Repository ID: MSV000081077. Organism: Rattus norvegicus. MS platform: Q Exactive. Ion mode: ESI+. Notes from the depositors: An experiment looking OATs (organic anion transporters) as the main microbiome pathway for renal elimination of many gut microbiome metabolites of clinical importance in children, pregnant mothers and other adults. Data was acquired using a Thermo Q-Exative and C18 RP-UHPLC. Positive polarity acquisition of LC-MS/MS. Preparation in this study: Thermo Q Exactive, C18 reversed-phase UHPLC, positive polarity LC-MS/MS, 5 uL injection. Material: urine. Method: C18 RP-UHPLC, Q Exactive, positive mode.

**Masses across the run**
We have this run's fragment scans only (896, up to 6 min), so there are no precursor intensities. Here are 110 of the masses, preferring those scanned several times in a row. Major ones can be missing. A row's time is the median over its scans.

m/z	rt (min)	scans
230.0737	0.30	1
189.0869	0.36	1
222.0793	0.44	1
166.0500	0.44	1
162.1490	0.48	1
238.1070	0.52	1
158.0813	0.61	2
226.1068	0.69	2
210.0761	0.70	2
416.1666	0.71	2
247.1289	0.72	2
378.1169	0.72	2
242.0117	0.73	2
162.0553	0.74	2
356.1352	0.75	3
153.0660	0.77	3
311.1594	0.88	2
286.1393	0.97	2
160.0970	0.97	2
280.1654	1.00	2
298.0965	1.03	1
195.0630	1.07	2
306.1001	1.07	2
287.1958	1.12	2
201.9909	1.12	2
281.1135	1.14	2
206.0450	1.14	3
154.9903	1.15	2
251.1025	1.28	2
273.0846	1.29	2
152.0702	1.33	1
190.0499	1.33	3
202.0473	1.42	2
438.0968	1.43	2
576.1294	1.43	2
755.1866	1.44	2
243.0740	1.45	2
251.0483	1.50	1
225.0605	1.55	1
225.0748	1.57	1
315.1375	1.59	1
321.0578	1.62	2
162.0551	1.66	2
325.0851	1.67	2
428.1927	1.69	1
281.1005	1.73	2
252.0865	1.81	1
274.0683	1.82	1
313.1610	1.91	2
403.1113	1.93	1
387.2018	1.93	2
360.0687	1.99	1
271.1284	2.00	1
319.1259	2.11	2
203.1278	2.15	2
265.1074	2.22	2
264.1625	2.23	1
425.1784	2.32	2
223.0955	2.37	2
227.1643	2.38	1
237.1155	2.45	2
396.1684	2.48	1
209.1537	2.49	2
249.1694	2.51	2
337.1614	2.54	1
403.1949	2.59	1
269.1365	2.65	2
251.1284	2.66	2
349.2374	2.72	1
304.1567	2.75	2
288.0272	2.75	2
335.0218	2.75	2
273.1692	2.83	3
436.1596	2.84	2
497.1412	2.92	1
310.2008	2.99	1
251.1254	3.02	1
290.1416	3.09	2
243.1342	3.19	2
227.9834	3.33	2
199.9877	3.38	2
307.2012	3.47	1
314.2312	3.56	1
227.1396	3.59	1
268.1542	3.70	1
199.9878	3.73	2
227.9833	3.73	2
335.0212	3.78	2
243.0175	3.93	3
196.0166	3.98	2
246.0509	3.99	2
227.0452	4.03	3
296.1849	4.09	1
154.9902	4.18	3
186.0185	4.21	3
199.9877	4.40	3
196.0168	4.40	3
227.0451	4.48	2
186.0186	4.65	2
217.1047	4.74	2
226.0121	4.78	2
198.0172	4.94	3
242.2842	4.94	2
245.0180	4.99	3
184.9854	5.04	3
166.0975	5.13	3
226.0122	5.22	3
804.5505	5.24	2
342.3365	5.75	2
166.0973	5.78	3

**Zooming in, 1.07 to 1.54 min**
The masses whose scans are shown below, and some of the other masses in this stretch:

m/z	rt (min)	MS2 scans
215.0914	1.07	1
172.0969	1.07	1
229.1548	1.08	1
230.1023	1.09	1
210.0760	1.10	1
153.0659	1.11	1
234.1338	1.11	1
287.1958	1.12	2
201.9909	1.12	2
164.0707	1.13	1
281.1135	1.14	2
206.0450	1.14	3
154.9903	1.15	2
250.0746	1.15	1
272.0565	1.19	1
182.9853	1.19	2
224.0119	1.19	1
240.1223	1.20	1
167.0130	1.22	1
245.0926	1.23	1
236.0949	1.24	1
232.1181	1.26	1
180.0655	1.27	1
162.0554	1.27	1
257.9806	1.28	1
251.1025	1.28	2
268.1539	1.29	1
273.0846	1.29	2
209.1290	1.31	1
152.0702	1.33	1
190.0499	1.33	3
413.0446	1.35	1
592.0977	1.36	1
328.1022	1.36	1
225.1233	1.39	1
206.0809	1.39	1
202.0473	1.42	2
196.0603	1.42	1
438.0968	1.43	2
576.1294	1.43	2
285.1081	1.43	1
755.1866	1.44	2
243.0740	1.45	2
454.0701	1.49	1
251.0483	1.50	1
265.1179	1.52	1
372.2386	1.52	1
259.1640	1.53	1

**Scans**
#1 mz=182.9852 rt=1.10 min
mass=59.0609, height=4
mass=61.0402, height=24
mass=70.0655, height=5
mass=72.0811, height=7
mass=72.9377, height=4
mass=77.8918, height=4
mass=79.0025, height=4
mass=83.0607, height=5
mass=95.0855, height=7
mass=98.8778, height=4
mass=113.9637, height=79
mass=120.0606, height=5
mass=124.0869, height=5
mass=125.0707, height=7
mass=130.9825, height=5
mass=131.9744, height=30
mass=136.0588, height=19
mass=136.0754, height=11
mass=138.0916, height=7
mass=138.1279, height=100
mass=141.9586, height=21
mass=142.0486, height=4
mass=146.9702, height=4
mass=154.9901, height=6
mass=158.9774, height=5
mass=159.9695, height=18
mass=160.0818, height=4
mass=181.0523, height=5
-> Formula: undetermined. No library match.

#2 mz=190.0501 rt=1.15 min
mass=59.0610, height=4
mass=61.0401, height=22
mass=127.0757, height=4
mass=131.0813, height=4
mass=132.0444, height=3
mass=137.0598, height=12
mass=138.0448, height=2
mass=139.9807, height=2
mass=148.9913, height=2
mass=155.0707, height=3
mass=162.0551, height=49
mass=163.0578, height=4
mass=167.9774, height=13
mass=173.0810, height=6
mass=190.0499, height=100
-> [M+H]+ of C10H7NO3; best candidate, uncertain: Kynurenic acid, O=C(O)c1cc(=O)c2ccccc2[nH]1.

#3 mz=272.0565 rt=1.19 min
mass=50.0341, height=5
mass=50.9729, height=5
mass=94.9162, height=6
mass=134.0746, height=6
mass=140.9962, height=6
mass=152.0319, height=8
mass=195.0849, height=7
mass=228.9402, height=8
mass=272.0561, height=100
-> The ion is C9H15NNaO5S+. This ion alone may not settle the call.

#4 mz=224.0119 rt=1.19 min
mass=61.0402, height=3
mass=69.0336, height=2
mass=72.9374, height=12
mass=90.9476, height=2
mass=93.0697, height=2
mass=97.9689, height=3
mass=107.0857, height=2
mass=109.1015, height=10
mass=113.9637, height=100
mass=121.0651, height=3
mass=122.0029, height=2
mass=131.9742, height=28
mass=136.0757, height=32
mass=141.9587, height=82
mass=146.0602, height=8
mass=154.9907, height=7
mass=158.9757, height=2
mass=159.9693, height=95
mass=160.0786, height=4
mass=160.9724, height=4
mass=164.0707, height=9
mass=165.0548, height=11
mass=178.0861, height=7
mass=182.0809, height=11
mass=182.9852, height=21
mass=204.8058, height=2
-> Reads as inorganic or metal-containing ion. Confidence 0.80.

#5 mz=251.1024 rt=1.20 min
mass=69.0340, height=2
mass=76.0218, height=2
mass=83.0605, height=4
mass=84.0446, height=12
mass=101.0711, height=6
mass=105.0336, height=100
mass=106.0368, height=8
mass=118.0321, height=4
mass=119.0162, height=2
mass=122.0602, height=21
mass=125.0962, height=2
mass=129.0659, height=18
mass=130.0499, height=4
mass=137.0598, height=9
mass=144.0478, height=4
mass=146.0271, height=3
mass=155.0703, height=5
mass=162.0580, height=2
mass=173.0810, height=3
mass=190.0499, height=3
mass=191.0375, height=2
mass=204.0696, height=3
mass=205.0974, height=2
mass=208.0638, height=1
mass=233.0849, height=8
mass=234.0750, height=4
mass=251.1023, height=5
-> The ion is C12H15N2O4+. Confidence 1.00.
Annotated peaks: 84.0446 C4H6NO+; 101.0711 C4H9N2O+; 105.0336 C7H5O+; 122.0602 C7H8NO+; 129.0659 C5H9N2O2+; 137.0598 C8H9O2+; 155.0703 C8H11O3+ (C4H4N2O lost); 251.1023 C12H15N2O4+ (precursor)

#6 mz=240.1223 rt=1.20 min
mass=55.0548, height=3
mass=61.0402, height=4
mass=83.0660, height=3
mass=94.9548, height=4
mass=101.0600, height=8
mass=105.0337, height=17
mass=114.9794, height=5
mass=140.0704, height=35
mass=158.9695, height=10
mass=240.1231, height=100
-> Small ions: 101.0600 C5H9O2+, 55.0548 C4H7+. Tentative formulas, best first: C12H18NO4+, score 0.21. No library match.

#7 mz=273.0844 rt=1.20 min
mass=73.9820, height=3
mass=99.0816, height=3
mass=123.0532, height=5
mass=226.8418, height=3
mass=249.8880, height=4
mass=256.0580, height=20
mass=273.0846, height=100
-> Best ion formula, uncertain: C12H14N2NaO4+. Confidence 0.73.
Annotated peaks: 123.0532 C4H8N2NaO+; 256.0580 C12H11NNaO4+ (NH3 lost); 273.0846 C12H14N2NaO4+ (precursor)

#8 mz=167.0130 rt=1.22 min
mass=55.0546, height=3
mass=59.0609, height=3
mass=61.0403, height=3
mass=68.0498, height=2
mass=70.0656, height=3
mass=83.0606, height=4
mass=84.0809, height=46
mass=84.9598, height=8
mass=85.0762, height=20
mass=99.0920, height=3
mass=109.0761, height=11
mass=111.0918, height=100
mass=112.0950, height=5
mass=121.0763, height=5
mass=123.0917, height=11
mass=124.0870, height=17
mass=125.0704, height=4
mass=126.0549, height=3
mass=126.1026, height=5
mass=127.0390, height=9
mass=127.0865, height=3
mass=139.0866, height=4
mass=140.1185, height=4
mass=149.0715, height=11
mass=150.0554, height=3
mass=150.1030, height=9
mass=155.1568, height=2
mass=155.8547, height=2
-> Formula: undetermined. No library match.

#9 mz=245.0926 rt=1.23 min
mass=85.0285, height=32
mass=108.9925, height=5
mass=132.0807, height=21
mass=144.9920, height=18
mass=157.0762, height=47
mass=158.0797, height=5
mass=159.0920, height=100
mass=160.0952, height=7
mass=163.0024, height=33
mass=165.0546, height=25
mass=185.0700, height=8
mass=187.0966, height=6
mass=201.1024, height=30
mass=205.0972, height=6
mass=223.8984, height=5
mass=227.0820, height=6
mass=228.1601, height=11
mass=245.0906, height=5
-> Precursor loses CO2 to 201.1024, C3H2O3 to 159.0920. Small ions: 159.0920 C10H11N2+, 157.0762 C10H9N2+, 132.0807 C9H10N+, 85.0285 C4H5O2+. Possible markers: 159.0920 (tryptophan immonium). Formula: undetermined. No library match.

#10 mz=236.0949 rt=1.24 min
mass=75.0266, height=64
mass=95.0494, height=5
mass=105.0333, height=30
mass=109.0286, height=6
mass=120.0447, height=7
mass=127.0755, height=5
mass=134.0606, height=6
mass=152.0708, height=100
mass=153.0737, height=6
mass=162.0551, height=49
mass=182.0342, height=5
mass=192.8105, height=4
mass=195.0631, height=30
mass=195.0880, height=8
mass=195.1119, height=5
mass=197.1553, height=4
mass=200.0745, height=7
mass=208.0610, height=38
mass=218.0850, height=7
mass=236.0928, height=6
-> Best ion formula, uncertain: C9H18NO4S+. This spectrum alone may not be enough to confirm it. Confidence 0.68.
Annotated peaks: 75.0266 C3H7S+; 95.0494 C6H7O+; 105.0333 C7H5O+; 109.0286 C6H5O2+; 120.0447 C7H6NO+; 127.0755 C7H11O2+; 134.0606 C8H8NO+; 152.0708 C8H10NO2+; 200.0745 C9H14NO2S+ (2 H2O lost); 218.0850 C9H16NO3S+ (H2O lost); 236.0928 C9H18NO4S+ (precursor)

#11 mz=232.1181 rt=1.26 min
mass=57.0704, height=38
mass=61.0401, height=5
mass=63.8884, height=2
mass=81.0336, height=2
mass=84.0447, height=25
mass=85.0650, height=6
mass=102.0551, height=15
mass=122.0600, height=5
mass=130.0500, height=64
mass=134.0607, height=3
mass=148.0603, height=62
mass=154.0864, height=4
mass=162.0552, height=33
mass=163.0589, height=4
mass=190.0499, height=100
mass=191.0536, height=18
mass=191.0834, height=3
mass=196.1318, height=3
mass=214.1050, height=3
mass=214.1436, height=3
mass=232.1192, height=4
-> Ion C10H18NO5+, likely [M+H]+ of C10H17NO5; structure open. Confidence 0.98. Class: Carboxylic acids and derivatives.
Annotated peaks: 57.0704 C4H9+; 84.0447 C4H6NO+; 85.0650 C5H9O+; 102.0551 C4H8NO2+; 122.0600 C7H8NO+; 130.0500 C5H8NO3+; 148.0603 C5H10NO4+ (C5H8O lost); 162.0552 C9H8NO2+; 232.1192 C10H18NO5+ (precursor)

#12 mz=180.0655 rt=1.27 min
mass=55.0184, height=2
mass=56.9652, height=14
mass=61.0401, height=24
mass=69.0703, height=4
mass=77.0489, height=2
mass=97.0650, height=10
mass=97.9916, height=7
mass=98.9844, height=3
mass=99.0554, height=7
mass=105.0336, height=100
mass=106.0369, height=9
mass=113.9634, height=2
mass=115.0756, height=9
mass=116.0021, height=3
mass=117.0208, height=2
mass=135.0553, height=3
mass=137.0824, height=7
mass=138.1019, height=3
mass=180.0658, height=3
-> The ion is C9H10NO3+. Confidence 0.99.
Annotated peaks: 97.0650 C6H9O+ (C3HNO2 lost); 105.0336 C7H5O+ (C2H5NO2 lost); 180.0658 C9H10NO3+ (precursor)

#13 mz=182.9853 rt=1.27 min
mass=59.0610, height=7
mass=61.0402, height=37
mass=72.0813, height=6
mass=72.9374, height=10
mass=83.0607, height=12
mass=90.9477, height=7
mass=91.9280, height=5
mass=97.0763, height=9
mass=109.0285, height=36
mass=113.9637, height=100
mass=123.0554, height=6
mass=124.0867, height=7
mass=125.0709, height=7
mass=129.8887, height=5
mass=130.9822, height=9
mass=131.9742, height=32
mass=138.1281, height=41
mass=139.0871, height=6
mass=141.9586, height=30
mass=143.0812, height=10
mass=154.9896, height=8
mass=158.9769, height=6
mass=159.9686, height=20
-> Reads as inorganic or metal-containing ion. This scan alone may not settle the call. Confidence 0.78.

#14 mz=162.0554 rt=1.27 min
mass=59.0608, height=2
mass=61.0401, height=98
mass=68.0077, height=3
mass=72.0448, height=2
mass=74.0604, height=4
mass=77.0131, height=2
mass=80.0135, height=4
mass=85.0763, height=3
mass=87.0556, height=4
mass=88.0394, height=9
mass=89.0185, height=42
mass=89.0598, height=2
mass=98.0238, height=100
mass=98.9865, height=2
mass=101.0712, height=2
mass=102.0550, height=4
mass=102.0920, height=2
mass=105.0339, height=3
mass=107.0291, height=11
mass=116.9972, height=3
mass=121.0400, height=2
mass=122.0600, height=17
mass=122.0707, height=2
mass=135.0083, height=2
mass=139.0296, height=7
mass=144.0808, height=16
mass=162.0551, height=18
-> The ion is C9H8NO2+. This ion alone may not settle the call. Much of the strong signal is not assigned to this ion.

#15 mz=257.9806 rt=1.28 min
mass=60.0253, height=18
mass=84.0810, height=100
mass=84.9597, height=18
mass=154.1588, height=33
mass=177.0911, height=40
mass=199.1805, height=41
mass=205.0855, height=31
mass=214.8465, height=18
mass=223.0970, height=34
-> Formula: undetermined. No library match.

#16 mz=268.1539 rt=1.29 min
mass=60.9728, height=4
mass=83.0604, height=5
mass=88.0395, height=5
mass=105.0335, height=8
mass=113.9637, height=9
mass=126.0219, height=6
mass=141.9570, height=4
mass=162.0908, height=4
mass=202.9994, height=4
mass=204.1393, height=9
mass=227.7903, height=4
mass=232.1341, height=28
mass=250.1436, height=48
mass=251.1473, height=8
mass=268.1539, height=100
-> Best ion formula, uncertain: C14H22NO4+. Confidence 0.87.
Annotated peaks: 88.0395 C3H6NO2+; 105.0335 C7H5O+; 162.0908 C10H12NO+; 204.1393 C13H18NO+ (CH2O2 + H2O lost); 232.1341 C14H18NO2+ (2 H2O lost); 250.1436 C14H20NO3+ (H2O lost); 268.1539 C14H22NO4+ (precursor)

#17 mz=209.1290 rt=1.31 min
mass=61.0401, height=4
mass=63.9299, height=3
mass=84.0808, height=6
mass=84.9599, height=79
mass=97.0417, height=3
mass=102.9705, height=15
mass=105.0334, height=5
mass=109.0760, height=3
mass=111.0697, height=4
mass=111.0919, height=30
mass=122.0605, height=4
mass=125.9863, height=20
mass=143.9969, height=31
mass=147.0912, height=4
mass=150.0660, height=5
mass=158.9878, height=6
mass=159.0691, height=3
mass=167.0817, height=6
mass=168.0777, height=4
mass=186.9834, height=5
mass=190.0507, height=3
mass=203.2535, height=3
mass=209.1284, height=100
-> Small ions: 167.0817 C8H11N2O2+, 111.0919 C6H11N2+, 84.0808 C5H10N+. Formula: undetermined. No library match.

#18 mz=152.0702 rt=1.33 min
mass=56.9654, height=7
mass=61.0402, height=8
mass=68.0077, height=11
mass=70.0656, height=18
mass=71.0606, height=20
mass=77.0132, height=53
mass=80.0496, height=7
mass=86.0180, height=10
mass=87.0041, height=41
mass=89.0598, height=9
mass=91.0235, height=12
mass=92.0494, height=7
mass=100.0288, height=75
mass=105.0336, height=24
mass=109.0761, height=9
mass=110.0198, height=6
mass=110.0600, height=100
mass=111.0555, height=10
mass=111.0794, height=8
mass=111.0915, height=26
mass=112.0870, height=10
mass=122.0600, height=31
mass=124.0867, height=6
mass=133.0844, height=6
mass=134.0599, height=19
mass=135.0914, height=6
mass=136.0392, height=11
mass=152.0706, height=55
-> Ion C8H10NO2+, likely [M+H]+ of C8H9NO2; structure open.

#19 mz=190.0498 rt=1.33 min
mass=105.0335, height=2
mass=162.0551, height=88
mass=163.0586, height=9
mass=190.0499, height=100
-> Ion C10H8NO3+, likely [M+H]+ of C10H7NO3; structure open. Confidence 0.86.
Possible structures for C10H7NO3 [M+H]+ (probability): Kynurenic acid, O=C(O)c1cc(=O)c2ccccc2[nH]1, p=43%; (8-hydroxyquinolin-2-yl) formate, O=COc1ccc2cccc(O)c2n1, p=8%; not listed, p=49%
Annotated peaks: 162.0551 C9H8NO2+ (CO lost); 190.0499 C10H8NO3+ (precursor)

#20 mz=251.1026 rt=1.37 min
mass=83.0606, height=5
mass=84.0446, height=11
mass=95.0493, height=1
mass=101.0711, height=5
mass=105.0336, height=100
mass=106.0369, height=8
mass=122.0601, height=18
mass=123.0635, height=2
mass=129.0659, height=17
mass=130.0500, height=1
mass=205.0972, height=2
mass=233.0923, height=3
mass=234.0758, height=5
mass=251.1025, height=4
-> Likely 5-amino-2-benzamido-5-oxopentanoic acid, NC(=O)CCC(NC(=O)c1ccccc1)C(=O)O (C12H14N2O4, [M+H]+). Confidence 0.72.
Possible structures for C12H14N2O4 [M+H]+ (probability): 5-amino-2-benzamido-5-oxopentanoic acid, NC(=O)CCC(NC(=O)c1ccccc1)C(=O)O, p=72%; not listed, p=28%
Annotated peaks: 83.0606 C4H7N2+; 84.0446 C4H6NO+; 101.0711 C4H9N2O+; 105.0336 C7H5O+ benzoyl; 122.0601 C7H8NO+ (*NC(=O)c1ccccc1); 129.0659 C5H9N2O2+; 234.0758 C12H12NO4+ (NH3 lost); 251.1025 C12H15N2O4+ (precursor)

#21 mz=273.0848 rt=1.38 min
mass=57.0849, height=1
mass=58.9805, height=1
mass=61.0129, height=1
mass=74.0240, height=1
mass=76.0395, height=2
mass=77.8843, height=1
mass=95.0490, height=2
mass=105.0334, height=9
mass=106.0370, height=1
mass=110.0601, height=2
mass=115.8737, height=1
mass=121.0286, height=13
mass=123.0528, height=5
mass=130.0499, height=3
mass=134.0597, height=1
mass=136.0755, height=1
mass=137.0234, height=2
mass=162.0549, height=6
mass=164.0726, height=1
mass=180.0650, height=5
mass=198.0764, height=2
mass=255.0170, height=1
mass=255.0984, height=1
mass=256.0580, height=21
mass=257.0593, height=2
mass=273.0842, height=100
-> Appears at about the same time as scan 20, and together they fit one molecule, C12H14N2O4, as [M+H]+ there and [M+Na]+ here. So this ion is probably C12H14N2NaO4+.
Annotated peaks: 74.0240 C2H4NO2+; 76.0395 C2H6NO2+; 95.0490 C6H7O+; 105.0334 C7H5O+; 110.0601 C6H8NO+; 121.0286 C7H5O2+; 123.0528 C4H8N2NaO+; 130.0499 C5H8NO3+; 134.0597 C8H8NO+; 136.0755 C8H10NO+; 137.0234 C7H5O3+; 162.0549 C9H8NO2+; 180.0650 C9H10NO3+ (C3H4NNaO lost); 198.0764 C9H12NO4+ (C3H2NNa lost); 256.0580 C12H11NNaO4+ (NH3 lost); 273.0842 C12H14N2NaO4+ (precursor)

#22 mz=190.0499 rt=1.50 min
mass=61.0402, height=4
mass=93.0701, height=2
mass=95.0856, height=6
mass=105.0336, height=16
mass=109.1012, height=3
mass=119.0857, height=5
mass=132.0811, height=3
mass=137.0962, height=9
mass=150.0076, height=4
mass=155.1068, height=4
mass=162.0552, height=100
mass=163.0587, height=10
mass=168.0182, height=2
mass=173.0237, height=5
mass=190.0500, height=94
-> Ion C10H8NO3+, likely [M+H]+ of C10H7NO3; structure open. Confidence 0.93.
Possible structures for C10H7NO3 [M+H]+ (probability): Kynurenic acid, O=C(O)c1cc(=O)c2ccccc2[nH]1, p=43%; (8-hydroxyquinolin-2-yl) formate, O=COc1ccc2cccc(O)c2n1, p=10%; 8-hydroxy-2-quinolinecarboxylic acid, O=C(O)c1ccc2cccc(O)c2n1, p=3%; not listed, p=44%
Annotated peaks: 105.0336 C7H5O+ (C3H3NO2 lost); 162.0552 C9H8NO2+ (CO lost); 190.0500 C10H8NO3+ (precursor)

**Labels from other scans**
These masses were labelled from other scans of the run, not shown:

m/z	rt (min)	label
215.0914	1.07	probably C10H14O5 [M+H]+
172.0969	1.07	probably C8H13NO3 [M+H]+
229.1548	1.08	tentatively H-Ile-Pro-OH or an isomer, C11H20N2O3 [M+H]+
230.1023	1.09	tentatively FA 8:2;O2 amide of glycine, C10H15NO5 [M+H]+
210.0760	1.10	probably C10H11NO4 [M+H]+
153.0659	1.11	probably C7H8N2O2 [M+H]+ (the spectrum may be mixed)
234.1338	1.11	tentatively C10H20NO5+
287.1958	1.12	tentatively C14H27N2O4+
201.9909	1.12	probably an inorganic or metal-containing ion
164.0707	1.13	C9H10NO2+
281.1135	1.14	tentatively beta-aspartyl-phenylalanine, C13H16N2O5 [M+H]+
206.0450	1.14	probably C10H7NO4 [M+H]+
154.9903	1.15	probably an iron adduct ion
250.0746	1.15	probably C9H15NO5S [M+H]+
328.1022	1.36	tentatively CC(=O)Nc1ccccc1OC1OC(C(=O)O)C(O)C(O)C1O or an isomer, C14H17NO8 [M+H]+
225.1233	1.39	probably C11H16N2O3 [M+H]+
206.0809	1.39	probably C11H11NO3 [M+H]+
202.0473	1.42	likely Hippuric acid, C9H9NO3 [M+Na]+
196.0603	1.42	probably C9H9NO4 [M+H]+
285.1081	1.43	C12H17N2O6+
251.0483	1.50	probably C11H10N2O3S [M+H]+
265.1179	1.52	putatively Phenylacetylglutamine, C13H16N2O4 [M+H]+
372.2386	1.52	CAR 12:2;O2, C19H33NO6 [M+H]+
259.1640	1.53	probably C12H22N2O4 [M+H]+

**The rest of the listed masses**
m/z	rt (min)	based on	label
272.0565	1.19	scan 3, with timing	probably [M+Na]+ of the molecule that gives 250.0746 (C9H15NO5S)
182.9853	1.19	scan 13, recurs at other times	probably an inorganic or metal-containing ion (perhaps background, or a peak's tail)
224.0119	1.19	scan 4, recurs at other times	probably an inorganic or metal-containing ion (perhaps background, or a peak's tail)
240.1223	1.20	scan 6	unknown
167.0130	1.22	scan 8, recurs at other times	unknown (perhaps background, or a peak's tail)
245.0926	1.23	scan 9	unknown
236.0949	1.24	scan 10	tentatively C9H18NO4S+
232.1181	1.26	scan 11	probably C10H17NO5 [M+H]+
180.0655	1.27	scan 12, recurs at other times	C9H10NO3+ (perhaps background, or a peak's tail)
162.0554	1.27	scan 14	probably C9H8NO2+ (the spectrum may be mixed)
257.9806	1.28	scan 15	unknown
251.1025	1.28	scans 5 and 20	likely 5-amino-2-benzamido-5-oxopentanoic acid, C12H14N2O4 [M+H]+
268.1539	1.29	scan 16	tentatively C14H22NO4+
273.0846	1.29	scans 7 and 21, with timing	probably [M+Na]+ of the molecule that gives 251.1025 (likely 5-amino-2-benzamido-5-oxopentanoic acid)
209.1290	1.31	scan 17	unknown
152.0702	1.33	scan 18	probably C8H9NO2 [M+H]+
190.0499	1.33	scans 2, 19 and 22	tentatively Kynurenic acid, C10H7NO3 [M+H]+
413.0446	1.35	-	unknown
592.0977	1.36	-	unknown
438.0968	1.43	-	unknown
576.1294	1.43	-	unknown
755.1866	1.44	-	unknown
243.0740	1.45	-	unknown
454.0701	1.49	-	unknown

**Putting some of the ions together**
- At 1.15 min, 2 masses probably come from one molecule, C9H15NO5S: 250.0746 [M+H]+ and 272.0565 [M+Na]+.
- At 1.28 min, 2 masses probably come from one molecule, likely 5-amino-2-benzamido-5-oxopentanoic acid (C12H14N2O4): 251.1025 [M+H]+ and 273.0846 [M+Na]+.